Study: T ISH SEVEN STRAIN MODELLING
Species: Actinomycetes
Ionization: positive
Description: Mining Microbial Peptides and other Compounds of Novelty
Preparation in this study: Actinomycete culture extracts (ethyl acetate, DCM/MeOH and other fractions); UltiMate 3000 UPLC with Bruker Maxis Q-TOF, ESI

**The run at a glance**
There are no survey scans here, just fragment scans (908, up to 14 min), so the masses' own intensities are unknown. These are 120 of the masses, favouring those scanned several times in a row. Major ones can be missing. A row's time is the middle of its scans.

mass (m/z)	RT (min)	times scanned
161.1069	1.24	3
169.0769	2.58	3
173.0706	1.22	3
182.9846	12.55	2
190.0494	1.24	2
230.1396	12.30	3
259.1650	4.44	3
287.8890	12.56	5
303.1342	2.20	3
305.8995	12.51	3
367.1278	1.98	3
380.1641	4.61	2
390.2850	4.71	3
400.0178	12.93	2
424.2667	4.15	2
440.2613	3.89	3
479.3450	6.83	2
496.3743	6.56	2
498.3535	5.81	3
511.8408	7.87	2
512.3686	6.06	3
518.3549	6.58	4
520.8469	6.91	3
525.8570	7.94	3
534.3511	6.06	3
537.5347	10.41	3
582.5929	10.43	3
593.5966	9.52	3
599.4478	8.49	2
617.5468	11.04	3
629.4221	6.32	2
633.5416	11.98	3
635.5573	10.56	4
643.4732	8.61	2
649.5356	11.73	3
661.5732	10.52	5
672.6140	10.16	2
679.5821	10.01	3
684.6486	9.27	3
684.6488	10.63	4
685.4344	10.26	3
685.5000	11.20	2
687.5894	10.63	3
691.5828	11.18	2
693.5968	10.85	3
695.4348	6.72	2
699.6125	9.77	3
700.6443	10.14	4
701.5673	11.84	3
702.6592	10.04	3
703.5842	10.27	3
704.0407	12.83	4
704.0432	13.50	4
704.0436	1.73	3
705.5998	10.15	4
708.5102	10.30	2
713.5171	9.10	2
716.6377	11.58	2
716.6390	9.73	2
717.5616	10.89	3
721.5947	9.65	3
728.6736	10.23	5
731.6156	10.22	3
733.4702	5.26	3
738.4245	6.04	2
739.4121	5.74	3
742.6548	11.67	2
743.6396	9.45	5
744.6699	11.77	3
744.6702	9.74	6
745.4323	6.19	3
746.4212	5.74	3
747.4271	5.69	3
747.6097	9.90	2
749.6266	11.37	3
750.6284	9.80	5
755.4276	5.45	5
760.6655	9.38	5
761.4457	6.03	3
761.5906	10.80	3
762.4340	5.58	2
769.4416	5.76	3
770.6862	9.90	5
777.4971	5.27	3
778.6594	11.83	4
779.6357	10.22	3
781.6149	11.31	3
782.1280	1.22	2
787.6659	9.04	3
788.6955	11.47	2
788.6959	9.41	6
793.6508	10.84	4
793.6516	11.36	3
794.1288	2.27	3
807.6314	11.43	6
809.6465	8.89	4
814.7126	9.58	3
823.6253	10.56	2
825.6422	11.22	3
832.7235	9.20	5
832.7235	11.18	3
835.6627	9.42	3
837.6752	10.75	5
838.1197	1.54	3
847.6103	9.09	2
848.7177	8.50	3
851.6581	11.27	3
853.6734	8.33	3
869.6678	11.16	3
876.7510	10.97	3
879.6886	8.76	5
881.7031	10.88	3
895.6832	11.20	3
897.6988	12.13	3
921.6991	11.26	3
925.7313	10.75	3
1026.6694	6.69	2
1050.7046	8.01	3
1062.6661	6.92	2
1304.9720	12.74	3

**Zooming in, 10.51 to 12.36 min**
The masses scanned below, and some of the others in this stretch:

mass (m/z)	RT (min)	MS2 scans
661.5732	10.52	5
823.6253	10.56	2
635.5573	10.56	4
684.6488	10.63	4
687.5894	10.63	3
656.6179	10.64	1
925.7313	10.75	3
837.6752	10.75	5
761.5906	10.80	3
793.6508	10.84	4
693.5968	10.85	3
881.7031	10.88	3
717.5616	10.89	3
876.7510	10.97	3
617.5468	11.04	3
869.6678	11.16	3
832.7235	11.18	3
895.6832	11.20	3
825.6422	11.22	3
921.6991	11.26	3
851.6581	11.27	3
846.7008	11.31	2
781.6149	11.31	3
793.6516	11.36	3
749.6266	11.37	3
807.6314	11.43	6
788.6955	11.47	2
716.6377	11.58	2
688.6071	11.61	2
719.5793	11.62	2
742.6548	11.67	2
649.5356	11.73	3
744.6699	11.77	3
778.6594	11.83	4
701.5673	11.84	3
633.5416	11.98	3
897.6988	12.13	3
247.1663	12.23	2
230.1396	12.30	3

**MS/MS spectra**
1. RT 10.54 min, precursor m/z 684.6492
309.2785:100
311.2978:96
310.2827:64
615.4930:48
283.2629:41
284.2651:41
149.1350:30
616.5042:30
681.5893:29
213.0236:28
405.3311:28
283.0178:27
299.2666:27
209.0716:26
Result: Ion formula probably C42H86NO5+. Some main peaks are unassigned, so the spectrum may be mixed.

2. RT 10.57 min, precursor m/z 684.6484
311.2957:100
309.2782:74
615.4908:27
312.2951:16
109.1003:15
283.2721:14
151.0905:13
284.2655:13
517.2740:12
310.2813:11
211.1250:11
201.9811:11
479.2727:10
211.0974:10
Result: Ion formula probably C42H86NO5+.

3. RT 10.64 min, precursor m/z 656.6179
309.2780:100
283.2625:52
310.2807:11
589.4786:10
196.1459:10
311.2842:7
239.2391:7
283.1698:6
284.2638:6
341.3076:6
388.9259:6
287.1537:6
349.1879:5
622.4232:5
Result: Ion formula probably C40H82NO5+.

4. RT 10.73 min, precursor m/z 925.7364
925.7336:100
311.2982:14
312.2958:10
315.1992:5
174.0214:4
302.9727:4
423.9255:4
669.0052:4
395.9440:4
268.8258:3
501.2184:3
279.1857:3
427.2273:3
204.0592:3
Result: Ion formula probably C53H102N2O8P+.

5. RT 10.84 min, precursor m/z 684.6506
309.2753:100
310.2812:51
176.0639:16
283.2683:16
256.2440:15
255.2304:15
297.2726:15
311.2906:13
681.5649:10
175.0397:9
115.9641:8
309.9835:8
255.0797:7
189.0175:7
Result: Ion formula probably C42H86NO5+. Some main peaks are unassigned, so the spectrum may be mixed.

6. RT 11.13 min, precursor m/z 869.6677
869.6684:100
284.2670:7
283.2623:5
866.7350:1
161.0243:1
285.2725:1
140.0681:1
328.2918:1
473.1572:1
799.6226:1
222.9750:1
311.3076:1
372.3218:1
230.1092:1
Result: Ion formula probably C55H90NaO6+. Another ion of the same compound would help confirm this.

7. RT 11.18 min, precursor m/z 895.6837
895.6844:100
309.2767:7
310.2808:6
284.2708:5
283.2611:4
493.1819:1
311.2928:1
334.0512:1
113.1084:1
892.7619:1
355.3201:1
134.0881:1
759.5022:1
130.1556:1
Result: Ion formula probably C50H96NaO11+. Another ion of the same compound would help confirm this. Estimated probability 0.69.

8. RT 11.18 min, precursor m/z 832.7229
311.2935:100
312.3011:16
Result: Tentatively CCCCCCCCCCCCCCCCCC(=O)OCCOCCOCCOCCOCCOCCOC(=O)CCCCCCCCCCCCCCCCC or a related isomer (C48H94O9, [M+NH4]+). Estimated probability 0.51.

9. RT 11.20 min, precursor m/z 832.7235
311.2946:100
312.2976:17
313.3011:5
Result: Tentatively CCCCCCCCCCCCCCCCCC(=O)OCCOCCOCCOCCOCCOCCOC(=O)CCCCCCCCCCCCCCCCC or a related isomer (C48H94O9, [M+NH4]+). Estimated probability 0.51.

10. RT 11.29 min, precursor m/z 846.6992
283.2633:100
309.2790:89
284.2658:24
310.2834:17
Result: Likely formula C48H92O10 ([M+NH4]+, ion C48H96NO10+). Estimated probability 0.90. Likely class: Glycerolipids.
Possible structures for C48H92O10 [M+NH4]+ (probability): CCCCCCCCC=CCCCCCCCC(=O)OCCOCCOCCOCCOCCOCCOCCOC(=O)CCCCCCCCCCCCCCC (in silico), p=22% | other, p=78%

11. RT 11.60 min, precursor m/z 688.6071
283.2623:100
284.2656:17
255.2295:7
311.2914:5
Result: Likely formula C40H78O7 ([M+NH4]+, ion C40H82NO7+). Estimated probability 0.94.
Possible structures for C40H78O7 [M+NH4]+ (probability): CCCCCCCCCCCCCCCC(=O)OCCOCCOCCOCCOC(=O)CCCCCCCCCCCCCCC, p=45% | CCCCCCCCCCCCCCCCCC(=O)OCCOCCOCCOCCOC(=O)CCCCCCCCCCCCC (in silico), p=7% | other, p=48%

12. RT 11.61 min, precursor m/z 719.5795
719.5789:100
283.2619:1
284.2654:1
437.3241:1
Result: The ion is C44H79O7+. Estimated probability 0.92.
Possible structures for C44H78O7 [M+H]+ (probability): O=C(OCCCCCCCCCCCCCCCCC1CO1)C1CC2OC2CC1C(=O)OCCCCCCCCCCCCCCCCC1CO1, p=28% | CCCCCCCCC1OC1CCCCCCCCOC(=O)C1CC2OC2CC1C(=O)OCCCCCCCCC1OC1CCCCCCCC, p=12% | CCCCCCCCCCCCCCCCC1OC1OC(=O)C1CC2OC2CC1C(=O)OC1OC1CCCCCCCCCCCCCCCC, p=11% | CC1OC1CCCCCCCCCCCCCCCOC(=O)C1CC2OC2CC1C(=O)OCCCCCCCCCCCCCCCC1OC1C, p=7% | other, p=42%

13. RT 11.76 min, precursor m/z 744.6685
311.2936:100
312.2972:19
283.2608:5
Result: Likely formula C44H86O7 ([M+NH4]+, ion C44H90NO7+). Estimated probability 0.98. Likely class: Glycerolipids.
Possible structures for C44H86O7 [M+NH4]+ (probability): CCCCCCCCCCCCCCCCCC(=O)OCCOCCOCCOCCOC(=O)CCCCCCCCCCCCCCCCC, p=48% | CC(C)CCCCCCCCCCCCCCC(=O)OCCOCCOCCOCCOC(=O)CCCCCCCCCCCCCCC(C)C, p=7% | other, p=45%

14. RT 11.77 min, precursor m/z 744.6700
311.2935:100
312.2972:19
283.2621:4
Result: Likely formula C44H86O7 ([M+NH4]+, ion C44H90NO7+). Estimated probability 0.98. Likely class: Glycerolipids.
Possible structures for C44H86O7 [M+NH4]+ (probability): CCCCCCCCCCCCCCCCCC(=O)OCCOCCOCCOCCOC(=O)CCCCCCCCCCCCCCCCC, p=48% | CC(C)CCCCCCCCCCCCCCC(=O)OCCOCCOCCOCCOC(=O)CCCCCCCCCCCCCCC(C)C, p=7% | other, p=45%

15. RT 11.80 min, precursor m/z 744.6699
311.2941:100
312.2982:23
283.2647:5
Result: Likely formula C44H86O7 ([M+NH4]+, ion C44H90NO7+). Estimated probability 0.98. Likely class: Glycerolipids.
Possible structures for C44H86O7 [M+NH4]+ (probability): CCCCCCCCCCCCCCCCCC(=O)OCCOCCOCCOCCOC(=O)CCCCCCCCCCCCCCCCC, p=48% | CC(C)CCCCCCCCCCCCCCC(=O)OCCOCCOCCOCCOC(=O)CCCCCCCCCCCCCCC(C)C, p=7% | other, p=45%

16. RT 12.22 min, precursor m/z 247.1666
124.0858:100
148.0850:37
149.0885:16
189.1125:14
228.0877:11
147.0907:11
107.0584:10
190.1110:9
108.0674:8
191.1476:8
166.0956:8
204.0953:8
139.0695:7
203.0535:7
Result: The ion is C12H19N6+. Another ion of the same compound would help confirm this. Estimated probability 0.92.

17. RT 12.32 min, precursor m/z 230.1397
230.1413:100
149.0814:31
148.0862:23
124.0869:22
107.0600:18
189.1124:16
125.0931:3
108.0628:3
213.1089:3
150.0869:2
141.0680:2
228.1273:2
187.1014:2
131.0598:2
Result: The ion is C12H16N5+. Estimated probability 1.00. Likely class: Diazines.

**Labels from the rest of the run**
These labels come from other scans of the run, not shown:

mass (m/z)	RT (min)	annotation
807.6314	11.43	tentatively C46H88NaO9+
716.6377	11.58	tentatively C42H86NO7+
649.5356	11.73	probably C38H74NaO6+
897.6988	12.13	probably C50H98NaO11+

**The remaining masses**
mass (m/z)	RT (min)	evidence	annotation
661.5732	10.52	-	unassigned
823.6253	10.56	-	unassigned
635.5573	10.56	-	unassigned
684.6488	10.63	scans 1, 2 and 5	tentatively C42H86NO5+ (the spectrum may be mixed)
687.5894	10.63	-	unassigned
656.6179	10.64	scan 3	tentatively C40H82NO5+
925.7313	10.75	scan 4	tentatively C53H102N2O8P+
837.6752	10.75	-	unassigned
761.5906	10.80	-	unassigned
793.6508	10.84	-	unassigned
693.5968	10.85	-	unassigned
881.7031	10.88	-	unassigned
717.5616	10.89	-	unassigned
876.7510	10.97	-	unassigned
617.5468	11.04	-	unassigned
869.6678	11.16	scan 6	tentatively C55H90NaO6+
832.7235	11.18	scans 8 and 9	tentatively CCCCCCCCCCCCCCCCCC(=O)OCCOCCOCCOCCOCCOCCOC(=O)CCCCCCCCCCCCCCCCC or an isomer, C48H94O9 [M+NH4]+, usually a lab contaminant
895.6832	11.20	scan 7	tentatively C50H96NaO11+
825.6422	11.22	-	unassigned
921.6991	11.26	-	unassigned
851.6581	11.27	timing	probably [M+Na]+ of the molecule that gives 846.7008 (C48H92O10)
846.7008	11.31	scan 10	probably C48H92O10 [M+NH4]+
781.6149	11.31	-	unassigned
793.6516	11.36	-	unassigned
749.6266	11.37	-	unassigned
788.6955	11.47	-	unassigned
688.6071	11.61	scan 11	probably C40H78O7 [M+NH4]+
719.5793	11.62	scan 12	C44H79O7+
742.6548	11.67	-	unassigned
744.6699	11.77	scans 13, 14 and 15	probably C44H86O7 [M+NH4]+
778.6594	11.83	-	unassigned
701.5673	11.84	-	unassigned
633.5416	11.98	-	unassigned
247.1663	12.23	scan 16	probably C12H19N6+
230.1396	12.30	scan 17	C12H16N5+

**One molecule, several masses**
- At 11.31 min, 2 masses probably come from one molecule, C48H92O10: 846.7008 [M+NH4]+ and 851.6581 [M+Na]+.